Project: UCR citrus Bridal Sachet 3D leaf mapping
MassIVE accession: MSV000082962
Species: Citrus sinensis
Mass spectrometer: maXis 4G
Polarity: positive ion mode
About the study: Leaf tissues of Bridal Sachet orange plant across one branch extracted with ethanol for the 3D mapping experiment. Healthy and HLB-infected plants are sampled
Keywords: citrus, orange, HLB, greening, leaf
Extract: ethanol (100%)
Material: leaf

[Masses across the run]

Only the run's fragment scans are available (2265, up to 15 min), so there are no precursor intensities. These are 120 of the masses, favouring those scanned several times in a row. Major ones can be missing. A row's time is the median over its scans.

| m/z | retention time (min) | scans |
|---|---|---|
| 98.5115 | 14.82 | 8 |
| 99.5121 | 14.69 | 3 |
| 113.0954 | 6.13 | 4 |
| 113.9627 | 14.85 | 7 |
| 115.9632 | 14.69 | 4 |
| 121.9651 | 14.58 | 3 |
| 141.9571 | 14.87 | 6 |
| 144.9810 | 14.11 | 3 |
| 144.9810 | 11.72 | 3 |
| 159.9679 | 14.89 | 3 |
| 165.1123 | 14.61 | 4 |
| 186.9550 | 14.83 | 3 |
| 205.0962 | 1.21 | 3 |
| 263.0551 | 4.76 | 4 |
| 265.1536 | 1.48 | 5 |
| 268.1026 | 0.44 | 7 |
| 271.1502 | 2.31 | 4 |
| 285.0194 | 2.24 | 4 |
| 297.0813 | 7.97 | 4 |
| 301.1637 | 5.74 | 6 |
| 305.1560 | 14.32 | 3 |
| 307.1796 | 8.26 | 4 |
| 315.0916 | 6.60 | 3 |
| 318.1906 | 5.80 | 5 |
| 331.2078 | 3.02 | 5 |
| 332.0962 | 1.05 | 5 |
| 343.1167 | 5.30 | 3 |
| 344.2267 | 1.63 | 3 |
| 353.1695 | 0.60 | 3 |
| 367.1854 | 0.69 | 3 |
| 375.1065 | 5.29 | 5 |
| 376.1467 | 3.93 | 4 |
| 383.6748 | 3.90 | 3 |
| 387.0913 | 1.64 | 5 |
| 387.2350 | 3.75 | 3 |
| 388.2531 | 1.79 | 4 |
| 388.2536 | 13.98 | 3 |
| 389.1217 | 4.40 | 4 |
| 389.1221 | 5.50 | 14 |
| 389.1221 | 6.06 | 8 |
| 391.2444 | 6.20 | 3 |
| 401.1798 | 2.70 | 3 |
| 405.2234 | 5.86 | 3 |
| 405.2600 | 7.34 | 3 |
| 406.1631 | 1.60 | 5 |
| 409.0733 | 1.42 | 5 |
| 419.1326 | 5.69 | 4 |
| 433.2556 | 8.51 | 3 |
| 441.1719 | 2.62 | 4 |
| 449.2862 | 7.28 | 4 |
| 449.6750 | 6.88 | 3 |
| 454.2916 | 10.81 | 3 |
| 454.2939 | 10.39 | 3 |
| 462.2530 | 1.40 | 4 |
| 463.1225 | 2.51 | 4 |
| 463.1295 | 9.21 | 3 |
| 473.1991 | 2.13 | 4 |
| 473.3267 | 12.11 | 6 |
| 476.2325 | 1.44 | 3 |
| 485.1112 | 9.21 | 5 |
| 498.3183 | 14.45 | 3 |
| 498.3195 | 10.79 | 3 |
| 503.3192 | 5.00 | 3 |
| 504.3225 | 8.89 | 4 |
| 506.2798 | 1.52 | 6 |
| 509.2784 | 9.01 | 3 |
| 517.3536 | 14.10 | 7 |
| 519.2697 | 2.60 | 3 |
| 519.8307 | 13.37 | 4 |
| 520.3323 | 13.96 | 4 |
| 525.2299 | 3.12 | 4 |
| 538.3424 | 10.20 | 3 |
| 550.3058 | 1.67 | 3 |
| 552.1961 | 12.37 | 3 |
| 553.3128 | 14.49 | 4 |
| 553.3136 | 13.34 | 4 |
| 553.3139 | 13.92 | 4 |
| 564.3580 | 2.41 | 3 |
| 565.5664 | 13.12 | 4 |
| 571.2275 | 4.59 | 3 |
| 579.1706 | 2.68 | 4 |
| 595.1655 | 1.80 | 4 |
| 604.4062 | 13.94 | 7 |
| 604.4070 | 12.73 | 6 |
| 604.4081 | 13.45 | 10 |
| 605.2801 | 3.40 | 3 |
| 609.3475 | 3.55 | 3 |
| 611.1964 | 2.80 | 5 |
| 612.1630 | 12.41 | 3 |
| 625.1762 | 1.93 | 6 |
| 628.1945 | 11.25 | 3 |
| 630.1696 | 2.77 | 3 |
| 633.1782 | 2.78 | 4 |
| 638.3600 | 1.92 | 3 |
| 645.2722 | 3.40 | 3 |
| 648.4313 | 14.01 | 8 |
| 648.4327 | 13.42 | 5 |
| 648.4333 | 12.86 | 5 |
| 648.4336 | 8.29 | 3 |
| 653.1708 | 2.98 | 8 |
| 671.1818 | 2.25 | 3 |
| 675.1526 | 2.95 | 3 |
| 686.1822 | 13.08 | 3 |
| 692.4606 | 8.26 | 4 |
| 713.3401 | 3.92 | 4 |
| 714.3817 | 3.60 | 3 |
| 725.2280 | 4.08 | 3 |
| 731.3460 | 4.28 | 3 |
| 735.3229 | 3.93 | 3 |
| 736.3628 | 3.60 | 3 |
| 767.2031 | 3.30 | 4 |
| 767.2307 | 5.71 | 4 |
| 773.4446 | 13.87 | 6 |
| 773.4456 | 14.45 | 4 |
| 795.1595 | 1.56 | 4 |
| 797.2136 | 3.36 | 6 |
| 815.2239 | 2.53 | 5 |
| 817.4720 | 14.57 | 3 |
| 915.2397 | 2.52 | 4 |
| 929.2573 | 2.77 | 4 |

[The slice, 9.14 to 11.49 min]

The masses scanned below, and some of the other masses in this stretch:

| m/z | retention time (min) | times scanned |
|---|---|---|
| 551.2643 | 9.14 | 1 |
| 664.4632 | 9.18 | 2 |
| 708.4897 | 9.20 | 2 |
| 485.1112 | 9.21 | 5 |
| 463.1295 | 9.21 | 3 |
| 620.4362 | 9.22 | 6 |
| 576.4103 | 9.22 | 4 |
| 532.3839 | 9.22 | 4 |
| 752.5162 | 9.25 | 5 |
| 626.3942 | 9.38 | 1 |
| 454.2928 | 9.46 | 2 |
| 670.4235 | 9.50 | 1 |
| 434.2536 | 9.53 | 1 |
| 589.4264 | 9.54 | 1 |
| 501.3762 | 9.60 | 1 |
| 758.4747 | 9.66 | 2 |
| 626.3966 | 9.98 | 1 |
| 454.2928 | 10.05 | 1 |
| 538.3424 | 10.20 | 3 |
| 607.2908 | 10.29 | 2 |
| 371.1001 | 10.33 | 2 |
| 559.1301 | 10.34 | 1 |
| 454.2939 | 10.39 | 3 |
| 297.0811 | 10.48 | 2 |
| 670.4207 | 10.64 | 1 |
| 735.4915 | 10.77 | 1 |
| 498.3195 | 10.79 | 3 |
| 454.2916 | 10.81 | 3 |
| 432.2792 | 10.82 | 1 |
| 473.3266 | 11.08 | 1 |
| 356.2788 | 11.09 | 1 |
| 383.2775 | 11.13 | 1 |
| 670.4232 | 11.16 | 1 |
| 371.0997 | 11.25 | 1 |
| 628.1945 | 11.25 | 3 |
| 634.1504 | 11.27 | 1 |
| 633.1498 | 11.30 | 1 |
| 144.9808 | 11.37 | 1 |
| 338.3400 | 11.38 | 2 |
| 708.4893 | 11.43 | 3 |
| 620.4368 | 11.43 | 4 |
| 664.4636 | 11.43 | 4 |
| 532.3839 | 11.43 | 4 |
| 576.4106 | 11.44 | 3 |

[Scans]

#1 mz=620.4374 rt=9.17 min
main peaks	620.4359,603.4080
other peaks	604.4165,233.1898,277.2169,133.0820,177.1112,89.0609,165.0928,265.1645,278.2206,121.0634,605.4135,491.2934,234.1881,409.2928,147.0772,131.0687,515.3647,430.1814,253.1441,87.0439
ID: [M+NH4]+ of C32H58O10; best candidate, uncertain: Igepal CA, CC(C)(C)CC(C)(C)c1ccc(OCCOCCOCCOCCOCCOCCOCCOCCOCCO)cc1. (p = 0.58). Class: Benzene and substituted derivatives.
Annotated peaks: 121.0634 C8H9O+ | 177.1112 C8H17O4+ | 233.1898 C16H25O+ | 265.1645 C12H25O6+ | 603.4080 C32H59O10+ (loss of NH3) | 620.4359 precursor
Structure candidates for C32H58O10 [M+NH4]+, most likely first: Igepal CA, CC(C)(C)CC(C)(C)c1ccc(OCCOCCOCCOCCOCCOCCOCCOCCOCCO)cc1: 58% | CCCCCCCCc1ccc(OCCOCCOCCOCCOCCOCCOCCOCCOCCO)cc1: 13% | other: 29%

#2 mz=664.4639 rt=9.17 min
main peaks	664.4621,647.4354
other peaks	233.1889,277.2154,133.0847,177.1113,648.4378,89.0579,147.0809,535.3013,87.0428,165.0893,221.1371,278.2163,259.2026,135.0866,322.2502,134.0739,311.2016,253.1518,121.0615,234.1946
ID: [M+NH4]+ of C34H62O11; best candidate, uncertain: Oxtoxynol-10, CC(C)(C)CC(C)(C)c1ccc(OCCOCCOCCOCCOCCOCCOCCOCCOCCOCCO)cc1. (p = 0.58). Class: Benzene and substituted derivatives.
Annotated peaks: 87.0428 C4H7O2+ | 133.0847 C6H13O3+ | 177.1113 C8H17O4+ | 221.1371 C10H21O5+ | 233.1889 C16H25O+ | 277.2154 C18H29O2+ | 322.2502 C23H32N+ | 647.4354 C34H63O11+ (loss of NH3) | 664.4621 precursor
Structure candidates for C34H62O11 [M+NH4]+, most likely first: Oxtoxynol-10, CC(C)(C)CC(C)(C)c1ccc(OCCOCCOCCOCCOCCOCCOCCOCCOCCOCCO)cc1: 58% | CCCCCCCCc1ccc(OCCOCCOCCOCCOCCOCCOCCOCCOCCOCCO)cc1: 10% | CCCCCC(C)(C)c1ccc(OCCOCCOCCOCCOCCOCCOCCOCCOCCOCCO)cc1: 4% | other: 28%

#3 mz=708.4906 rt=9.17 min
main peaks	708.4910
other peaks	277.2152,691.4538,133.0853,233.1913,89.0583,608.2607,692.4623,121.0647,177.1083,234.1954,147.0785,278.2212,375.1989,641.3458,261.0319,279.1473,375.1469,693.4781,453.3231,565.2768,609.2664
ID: Ion formula C36H70NO12+; adduct and structure open. A better scan would help confirm this.

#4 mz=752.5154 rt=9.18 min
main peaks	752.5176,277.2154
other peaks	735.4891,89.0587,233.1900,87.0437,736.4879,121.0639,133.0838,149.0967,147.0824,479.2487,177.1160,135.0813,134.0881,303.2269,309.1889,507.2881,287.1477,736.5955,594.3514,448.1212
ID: Tentative composition C38H74NO13+. (p = 0.60).
Annotated peaks: 87.0437 C4H7O2+ | 89.0587 C4H9O2+ | 121.0639 C8H9O+ | 233.1900 C16H25O+ | 277.2154 C18H29O2+ | 287.1477 C14H23O6+ | 309.1889 C14H29O7+ | 479.2487 C22H39O11+ | 735.4891 C38H71O13+ (loss of NH3) | 752.5176 precursor

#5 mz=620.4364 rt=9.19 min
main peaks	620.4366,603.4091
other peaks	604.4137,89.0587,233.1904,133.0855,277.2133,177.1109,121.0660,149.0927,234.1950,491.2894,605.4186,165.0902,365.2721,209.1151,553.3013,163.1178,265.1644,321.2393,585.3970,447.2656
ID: [M+NH4]+ of C32H58O10; best candidate, uncertain: Igepal CA, CC(C)(C)CC(C)(C)c1ccc(OCCOCCOCCOCCOCCOCCOCCOCCOCCO)cc1. (p = 0.57). Class: Benzene and substituted derivatives.
Annotated peaks: 89.0587 C4H9O2+ | 133.0855 C6H13O3+ | 165.0902 C10H13O2+ | 177.1109 C8H17O4+ | 233.1904 C16H25O+ | 265.1644 C12H25O6+ | 321.2393 C20H33O3+ | 585.3970 C32H57O9+ (loss of H2O + NH3) | 603.4091 C32H59O10+ (loss of NH3) | 620.4366 precursor
Structure candidates for C32H58O10 [M+NH4]+, most likely first: Igepal CA, CC(C)(C)CC(C)(C)c1ccc(OCCOCCOCCOCCOCCOCCOCCOCCOCCO)cc1: 57% | CCCCCCCCc1ccc(OCCOCCOCCOCCOCCOCCOCCOCCOCCO)cc1: 13% | other: 30%

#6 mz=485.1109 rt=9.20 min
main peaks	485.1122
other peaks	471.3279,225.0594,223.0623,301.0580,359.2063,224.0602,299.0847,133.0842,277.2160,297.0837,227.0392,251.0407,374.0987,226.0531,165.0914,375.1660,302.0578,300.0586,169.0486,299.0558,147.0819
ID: Tentative composition C23H21F3N2NaO3S+. Another ion of the same compound would help confirm this. (p = 0.74).
Annotated peaks: 147.0819 C7H12FO2+ | 165.0914 C7H14FO3+ | 169.0486 C6H11F2OS+ | 223.0623 C12H9FN2Na+ | 225.0594 C9H9F3N2Na+ | 226.0531 C10H12NO3S+ | 485.1122 precursor

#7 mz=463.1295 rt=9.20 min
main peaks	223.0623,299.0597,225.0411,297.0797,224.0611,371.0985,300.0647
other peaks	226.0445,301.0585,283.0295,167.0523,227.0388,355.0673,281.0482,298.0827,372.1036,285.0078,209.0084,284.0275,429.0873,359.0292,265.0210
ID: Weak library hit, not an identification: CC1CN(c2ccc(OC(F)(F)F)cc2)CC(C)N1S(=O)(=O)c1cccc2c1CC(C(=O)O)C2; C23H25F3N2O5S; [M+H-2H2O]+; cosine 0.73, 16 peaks.

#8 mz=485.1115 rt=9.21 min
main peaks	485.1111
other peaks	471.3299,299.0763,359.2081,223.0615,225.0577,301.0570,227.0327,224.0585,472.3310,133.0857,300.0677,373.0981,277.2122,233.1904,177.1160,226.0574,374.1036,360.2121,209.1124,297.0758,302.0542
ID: Tentative composition C23H21F3N2NaO3S+. Another ion of the same compound would help confirm this. (p = 0.72).
Annotated peaks: 209.1124 C13H15F2+ | 225.0577 C11H13O3S+ | 300.0677 C16H14NO3S+ | 374.1036 C17H19F3NO3S+ | 485.1111 precursor

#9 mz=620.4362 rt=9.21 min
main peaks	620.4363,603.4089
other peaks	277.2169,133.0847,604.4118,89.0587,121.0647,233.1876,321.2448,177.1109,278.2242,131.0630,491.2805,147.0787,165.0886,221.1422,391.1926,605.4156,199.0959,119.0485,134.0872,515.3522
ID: [M+NH4]+ of C32H58O10; best candidate, uncertain: Igepal CA, CC(C)(C)CC(C)(C)c1ccc(OCCOCCOCCOCCOCCOCCOCCOCCOCCO)cc1. (p = 0.57). Class: Benzene and substituted derivatives.
Annotated peaks: 89.0587 C4H9O2+ | 119.0485 C8H7O+ | 121.0647 C8H9O+ | 133.0847 C6H13O3+ | 177.1109 C8H17O4+ | 199.0959 C10H15O4+ | 391.1926 C18H31O9+ | 491.2805 C24H43O10+ | 603.4089 C32H59O10+ (loss of NH3) | 620.4363 precursor
Structure candidates for C32H58O10 [M+NH4]+, most likely first: Igepal CA, CC(C)(C)CC(C)(C)c1ccc(OCCOCCOCCOCCOCCOCCOCCOCCOCCO)cc1: 57% | CCCCCCCCc1ccc(OCCOCCOCCOCCOCCOCCOCCOCCOCCO)cc1: 13% | other: 30%

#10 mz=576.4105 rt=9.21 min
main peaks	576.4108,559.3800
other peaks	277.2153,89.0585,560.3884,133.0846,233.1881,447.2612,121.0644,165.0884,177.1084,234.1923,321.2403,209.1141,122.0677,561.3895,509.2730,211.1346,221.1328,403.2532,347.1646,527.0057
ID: [M+NH4]+ of C30H54O9, probably Anapoe-X-114, CC(C)(C)CC(C)(C)c1ccc(OCCOCCOCCOCCOCCOCCOCCOCCO)cc1. (p = 0.73). Class: Benzene and substituted derivatives.
Annotated peaks: 89.0585 C4H9O2+ from *CCOCCO | 121.0644 C8H9O+ | 133.0846 C6H13O3+ from *CCOCCOCCO | 221.1328 C17H17+ | 233.1881 C16H25O+ from *CCOc1ccc(C(C)(C)CC(C)(C)C)cc1 | 277.2153 C18H29O2+ from *CCOCCOc1ccc(C(C)(C)CC(C)(C)C)cc1 | 559.3800 C30H55O9+ (loss of NH3) | 576.4108 precursor
Structure candidates for C30H54O9 [M+NH4]+, most likely first: Anapoe-X-114, CC(C)(C)CC(C)(C)c1ccc(OCCOCCOCCOCCOCCOCCOCCOCCO)cc1: 73% | CCCCCCCCc1ccc(OCCOCCOCCOCCOCCOCCOCCOCCO)cc1: 4% | other: 23%

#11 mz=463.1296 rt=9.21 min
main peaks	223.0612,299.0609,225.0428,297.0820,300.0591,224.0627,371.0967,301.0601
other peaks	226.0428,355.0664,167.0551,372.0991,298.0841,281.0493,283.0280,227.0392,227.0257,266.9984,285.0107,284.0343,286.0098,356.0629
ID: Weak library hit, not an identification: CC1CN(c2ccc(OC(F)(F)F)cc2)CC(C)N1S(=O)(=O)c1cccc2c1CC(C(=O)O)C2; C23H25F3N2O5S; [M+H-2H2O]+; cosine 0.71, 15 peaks.

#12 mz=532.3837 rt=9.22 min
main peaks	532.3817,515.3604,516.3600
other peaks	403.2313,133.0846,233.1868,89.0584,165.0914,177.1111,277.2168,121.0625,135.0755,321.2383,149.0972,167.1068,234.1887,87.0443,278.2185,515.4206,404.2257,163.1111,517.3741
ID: Ion formula C28H54NO8+; adduct and structure open. A better scan would help confirm this.

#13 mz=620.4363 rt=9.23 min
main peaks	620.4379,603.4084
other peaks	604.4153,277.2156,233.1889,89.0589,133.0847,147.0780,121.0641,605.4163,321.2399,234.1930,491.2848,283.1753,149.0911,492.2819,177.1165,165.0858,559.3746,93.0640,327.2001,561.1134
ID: [M+NH4]+ of C32H58O10; best candidate, uncertain: Igepal CA, CC(C)(C)CC(C)(C)c1ccc(OCCOCCOCCOCCOCCOCCOCCOCCOCCO)cc1. (p = 0.57). Class: Benzene and substituted derivatives.
Annotated peaks: 89.0589 C4H9O2+ | 121.0641 C8H9O+ | 133.0847 C6H13O3+ | 233.1889 C16H25O+ | 277.2156 C18H29O2+ | 283.1753 C12H27O7+ | 321.2399 C20H33O3+ | 491.2848 C24H43O10+ | 603.4084 C32H59O10+ (loss of NH3) | 620.4379 precursor
Structure candidates for C32H58O10 [M+NH4]+, most likely first: Igepal CA, CC(C)(C)CC(C)(C)c1ccc(OCCOCCOCCOCCOCCOCCOCCOCCOCCO)cc1: 57% | CCCCCCCCc1ccc(OCCOCCOCCOCCOCCOCCOCCOCCOCCO)cc1: 13% | other: 30%

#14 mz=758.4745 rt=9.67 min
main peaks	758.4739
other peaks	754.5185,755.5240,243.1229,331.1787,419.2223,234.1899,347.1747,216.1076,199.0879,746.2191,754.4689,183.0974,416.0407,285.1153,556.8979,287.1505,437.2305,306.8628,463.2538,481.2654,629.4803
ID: No confident match or formula.

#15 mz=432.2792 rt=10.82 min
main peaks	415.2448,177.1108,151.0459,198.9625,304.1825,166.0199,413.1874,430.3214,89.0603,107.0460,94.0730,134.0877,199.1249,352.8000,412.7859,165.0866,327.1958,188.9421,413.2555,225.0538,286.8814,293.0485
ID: Low-mass fragments fit 89.0603 C4H9O2+. Often a marker: 89.0603 (polyethylene glycol unit); isomers are possible.

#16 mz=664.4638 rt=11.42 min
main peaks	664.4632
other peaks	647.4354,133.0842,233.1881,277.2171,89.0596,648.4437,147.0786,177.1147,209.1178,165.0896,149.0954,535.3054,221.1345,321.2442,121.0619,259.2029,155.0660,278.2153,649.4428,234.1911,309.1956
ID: Neutral losses: NH3 to 647.4354. Low-mass fragments fit 89.0596 C4H9O2+. Often a marker: 89.0596 (polyethylene glycol unit); isomers are possible.

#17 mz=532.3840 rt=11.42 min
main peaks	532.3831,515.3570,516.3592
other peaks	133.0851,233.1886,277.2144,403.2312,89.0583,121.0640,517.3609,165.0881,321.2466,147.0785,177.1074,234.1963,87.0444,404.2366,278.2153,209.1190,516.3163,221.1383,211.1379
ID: [M+NH4]+ of C28H50O8, probably CC(C)(C)CC(C)(C)c1ccc(OCCOCCOCCOCCOCCOCCOCCO)cc1. (p = 0.76). Class: Benzene and substituted derivatives.
Annotated peaks: 87.0444 C4H7O2+ | 121.0640 C8H9O+ | 233.1886 C16H25O+ from *CCOc1ccc(C(C)(C)CC(C)(C)C)cc1 | 277.2144 C18H29O2+ from *CCOCCOc1ccc(C(C)(C)CC(C)(C)C)cc1 | 403.2312 C20H35O8+ from *c1ccc(OCCOCCOCCOCCOCCOCCOCCO)cc1 | 515.3570 C28H51O8+ (loss of NH3) | 532.3831 precursor
Structure candidates for C28H50O8 [M+NH4]+, most likely first: CC(C)(C)CC(C)(C)c1ccc(OCCOCCOCCOCCOCCOCCOCCO)cc1: 76% | CCCCCC(C)(C)c1ccc(OCCOCCOCCOCCOCCOCCOCCO)cc1: 4% | other: 20%

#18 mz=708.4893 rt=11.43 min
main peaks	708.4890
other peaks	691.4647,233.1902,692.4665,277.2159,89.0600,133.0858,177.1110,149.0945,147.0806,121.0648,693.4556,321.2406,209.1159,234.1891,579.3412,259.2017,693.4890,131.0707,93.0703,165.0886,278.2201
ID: Likely formula C36H66O12 ([M+NH4]+, ion C36H70NO12+). (p = 0.95).
Annotated peaks: 89.0600 C4H9O2+ | 93.0703 C7H9+ | 121.0648 C8H9O+ | 131.0707 C6H11O3+ | 133.0858 C6H13O3+ | 147.0806 C10H11O+ | 177.1110 C8H17O4+ | 209.1159 C12H17O3+ | 233.1902 C16H25O+ | 277.2159 C18H29O2+ | 321.2406 C20H33O3+ | 708.4890 precursor
Structure candidates for C36H66O12 [M+NH4]+, most likely first: Octoxynol-11, CC(C)(C)CC(C)(C)c1ccc(OCCOCCOCCOCCOCCOCCOCCOCCOCCOCCOCCO)cc1: 51% | CCCCCCCCc1ccc(OCCOCCOCCOCCOCCOCCOCCOCCOCCOCCOCCO)cc1: 11% | other: 38%

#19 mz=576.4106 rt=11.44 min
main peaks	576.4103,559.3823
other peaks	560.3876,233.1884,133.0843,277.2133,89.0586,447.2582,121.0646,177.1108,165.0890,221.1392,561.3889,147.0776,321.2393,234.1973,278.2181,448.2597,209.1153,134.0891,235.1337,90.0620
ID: [M+NH4]+ of C30H54O9, probably Anapoe-X-114, CC(C)(C)CC(C)(C)c1ccc(OCCOCCOCCOCCOCCOCCOCCOCCO)cc1. (p = 0.75). Class: Benzene and substituted derivatives.
Annotated peaks: 89.0586 C4H9O2+ from *CCOCCO | 121.0646 C8H9O+ | 177.1108 C8H17O4+ from *CCOCCOCCOCCO | 233.1884 C16H25O+ from *CCOc1ccc(C(C)(C)CC(C)(C)C)cc1 | 447.2582 C22H39O9+ from *c1ccc(OCCOCCOCCOCCOCCOCCOCCOCCO)cc1 | 559.3823 C30H55O9+ (loss of NH3) | 576.4103 precursor
Structure candidates for C30H54O9 [M+NH4]+, most likely first: Anapoe-X-114, CC(C)(C)CC(C)(C)c1ccc(OCCOCCOCCOCCOCCOCCOCCOCCO)cc1: 75% | CCCCCCCCc1ccc(OCCOCCOCCOCCOCCOCCOCCOCCO)cc1: 4% | other: 21%

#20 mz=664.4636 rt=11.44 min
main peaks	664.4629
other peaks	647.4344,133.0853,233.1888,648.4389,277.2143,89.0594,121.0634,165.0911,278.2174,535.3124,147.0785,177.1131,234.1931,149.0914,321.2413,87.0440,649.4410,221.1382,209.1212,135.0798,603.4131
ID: [M+NH4]+ of C34H62O11; best candidate, uncertain: Oxtoxynol-10, CC(C)(C)CC(C)(C)c1ccc(OCCOCCOCCOCCOCCOCCOCCOCCOCCOCCO)cc1. (p = 0.59). Class: Benzene and substituted derivatives.
Annotated peaks: 87.0440 C4H7O2+ | 89.0594 C4H9O2+ | 121.0634 C8H9O+ | 133.0853 C6H13O3+ | 135.0798 C9H11O+ | 165.0911 C10H13O2+ | 177.1131 C11H15NO+• | 221.1382 C10H21O5+ | 233.1888 C16H25O+ | 277.2143 C18H29O2+ | 321.2413 C20H33O3+ | 535.3124 C26H47O11+ | 647.4344 C34H63O11+ (loss of NH3) | 664.4629 precursor
Structure candidates for C34H62O11 [M+NH4]+, most likely first: Oxtoxynol-10, CC(C)(C)CC(C)(C)c1ccc(OCCOCCOCCOCCOCCOCCOCCOCCOCCOCCO)cc1: 59% | CCCCCCCCc1ccc(OCCOCCOCCOCCOCCOCCOCCOCCOCCOCCO)cc1: 10% | CCCCCC(C)(C)c1ccc(OCCOCCOCCOCCOCCOCCOCCOCCOCCOCCO)cc1: 4% | other: 27%

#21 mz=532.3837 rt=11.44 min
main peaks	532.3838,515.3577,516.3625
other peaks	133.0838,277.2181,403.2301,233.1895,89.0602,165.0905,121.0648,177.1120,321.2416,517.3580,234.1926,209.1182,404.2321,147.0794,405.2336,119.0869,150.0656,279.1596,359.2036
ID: [M+NH4]+ of C28H50O8, probably CC(C)(C)CC(C)(C)c1ccc(OCCOCCOCCOCCOCCOCCOCCO)cc1. (p = 0.76). Class: Benzene and substituted derivatives.
Annotated peaks: 121.0648 C8H9O+ | 165.0905 C10H13O2+ | 233.1895 C16H25O+ from *CCOc1ccc(C(C)(C)CC(C)(C)C)cc1 | 403.2301 C20H35O8+ from *c1ccc(OCCOCCOCCOCCOCCOCCOCCO)cc1 | 515.3577 C28H51O8+ (loss of NH3) | 532.3838 precursor
Structure candidates for C28H50O8 [M+NH4]+, most likely first: CC(C)(C)CC(C)(C)c1ccc(OCCOCCOCCOCCOCCOCCOCCO)cc1: 76% | CCCCCC(C)(C)c1ccc(OCCOCCOCCOCCOCCOCCOCCO)cc1: 4% | other: 20%

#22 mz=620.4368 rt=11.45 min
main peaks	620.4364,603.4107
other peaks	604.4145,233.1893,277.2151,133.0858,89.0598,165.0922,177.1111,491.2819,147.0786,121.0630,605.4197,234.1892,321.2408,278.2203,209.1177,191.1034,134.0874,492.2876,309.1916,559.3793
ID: [M+NH4]+ of C32H58O10; best candidate, uncertain: Igepal CA, CC(C)(C)CC(C)(C)c1ccc(OCCOCCOCCOCCOCCOCCOCCOCCOCCO)cc1. (p = 0.59). Class: Benzene and substituted derivatives.
Annotated peaks: 89.0598 C4H9O2+ | 133.0858 C6H13O3+ | 177.1111 C8H17O4+ | 233.1893 C16H25O+ | 277.2151 C18H29O2+ | 321.2408 C20H33O3+ | 491.2819 C24H43O10+ | 603.4107 C32H59O10+ (loss of NH3) | 620.4364 precursor
Structure candidates for C32H58O10 [M+NH4]+, most likely first: Igepal CA, CC(C)(C)CC(C)(C)c1ccc(OCCOCCOCCOCCOCCOCCOCCOCCOCCO)cc1: 59% | CCCCCCCCc1ccc(OCCOCCOCCOCCOCCOCCOCCOCCOCCO)cc1: 13% | other: 28%

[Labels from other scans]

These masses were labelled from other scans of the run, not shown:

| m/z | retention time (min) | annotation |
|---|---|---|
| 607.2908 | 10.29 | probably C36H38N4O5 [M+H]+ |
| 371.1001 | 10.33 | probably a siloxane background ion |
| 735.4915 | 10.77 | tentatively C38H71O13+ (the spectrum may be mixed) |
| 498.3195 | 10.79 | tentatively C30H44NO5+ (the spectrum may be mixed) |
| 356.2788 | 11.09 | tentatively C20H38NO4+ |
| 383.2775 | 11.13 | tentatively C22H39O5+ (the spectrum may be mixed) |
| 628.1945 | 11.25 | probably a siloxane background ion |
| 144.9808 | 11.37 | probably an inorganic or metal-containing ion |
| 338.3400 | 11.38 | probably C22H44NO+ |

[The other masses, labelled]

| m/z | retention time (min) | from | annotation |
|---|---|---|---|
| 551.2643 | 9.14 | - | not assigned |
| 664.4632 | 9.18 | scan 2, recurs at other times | tentatively Oxtoxynol-10, C34H62O11 [M+NH4]+, usually a lab contaminant (perhaps background, or a peak's tail) |
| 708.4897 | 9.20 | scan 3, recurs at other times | probably C36H70NO12+ (perhaps background, or a peak's tail) |
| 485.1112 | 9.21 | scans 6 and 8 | tentatively C23H21F3N2NaO3S+ |
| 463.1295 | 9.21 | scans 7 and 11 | not assigned |
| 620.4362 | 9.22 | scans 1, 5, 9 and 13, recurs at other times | tentatively Igepal CA, C32H58O10 [M+NH4]+, usually a lab contaminant (perhaps background, or a peak's tail) |
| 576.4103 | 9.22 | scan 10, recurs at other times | likely Anapoe-X-114, C30H54O9 [M+NH4]+, usually a lab contaminant (perhaps background, or a peak's tail) |
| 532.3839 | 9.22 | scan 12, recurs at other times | probably C28H54NO8+ (perhaps background, or a peak's tail) |
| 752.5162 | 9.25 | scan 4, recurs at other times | tentatively C38H74NO13+ (perhaps background, or a peak's tail) |
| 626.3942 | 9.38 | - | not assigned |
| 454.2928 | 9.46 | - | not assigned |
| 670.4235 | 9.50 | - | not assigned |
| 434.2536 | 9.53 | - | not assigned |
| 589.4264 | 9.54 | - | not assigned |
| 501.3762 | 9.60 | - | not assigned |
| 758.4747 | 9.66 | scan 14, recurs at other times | not assigned (perhaps background, or a peak's tail) |
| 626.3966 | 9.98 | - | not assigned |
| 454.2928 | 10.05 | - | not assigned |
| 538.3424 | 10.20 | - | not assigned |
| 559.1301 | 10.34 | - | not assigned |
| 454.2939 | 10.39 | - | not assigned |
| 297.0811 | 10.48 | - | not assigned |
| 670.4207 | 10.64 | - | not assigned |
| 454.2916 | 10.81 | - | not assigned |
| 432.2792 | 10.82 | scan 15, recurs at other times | not assigned (perhaps background, or a peak's tail) |
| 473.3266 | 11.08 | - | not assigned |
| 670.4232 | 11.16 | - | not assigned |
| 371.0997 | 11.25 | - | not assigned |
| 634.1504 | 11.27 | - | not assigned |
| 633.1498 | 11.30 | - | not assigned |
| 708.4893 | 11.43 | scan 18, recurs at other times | probably C36H66O12 [M+NH4]+ (perhaps background, or a peak's tail) |
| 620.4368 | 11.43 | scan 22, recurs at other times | tentatively Igepal CA, C32H58O10 [M+NH4]+, usually a lab contaminant (perhaps background, or a peak's tail) |
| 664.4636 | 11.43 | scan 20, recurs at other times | tentatively Oxtoxynol-10, C34H62O11 [M+NH4]+, usually a lab contaminant (perhaps background, or a peak's tail) |
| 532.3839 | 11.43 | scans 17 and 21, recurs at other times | likely CC(C)(C)CC(C)(C)c1ccc(OCCOCCOCCOCCOCCOCCOCCO)cc1, C28H50O8 [M+NH4]+, usually a lab contaminant (perhaps background, or a peak's tail) |
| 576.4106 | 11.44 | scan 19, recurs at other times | likely Anapoe-X-114, C30H54O9 [M+NH4]+, usually a lab contaminant (perhaps background, or a peak's tail) |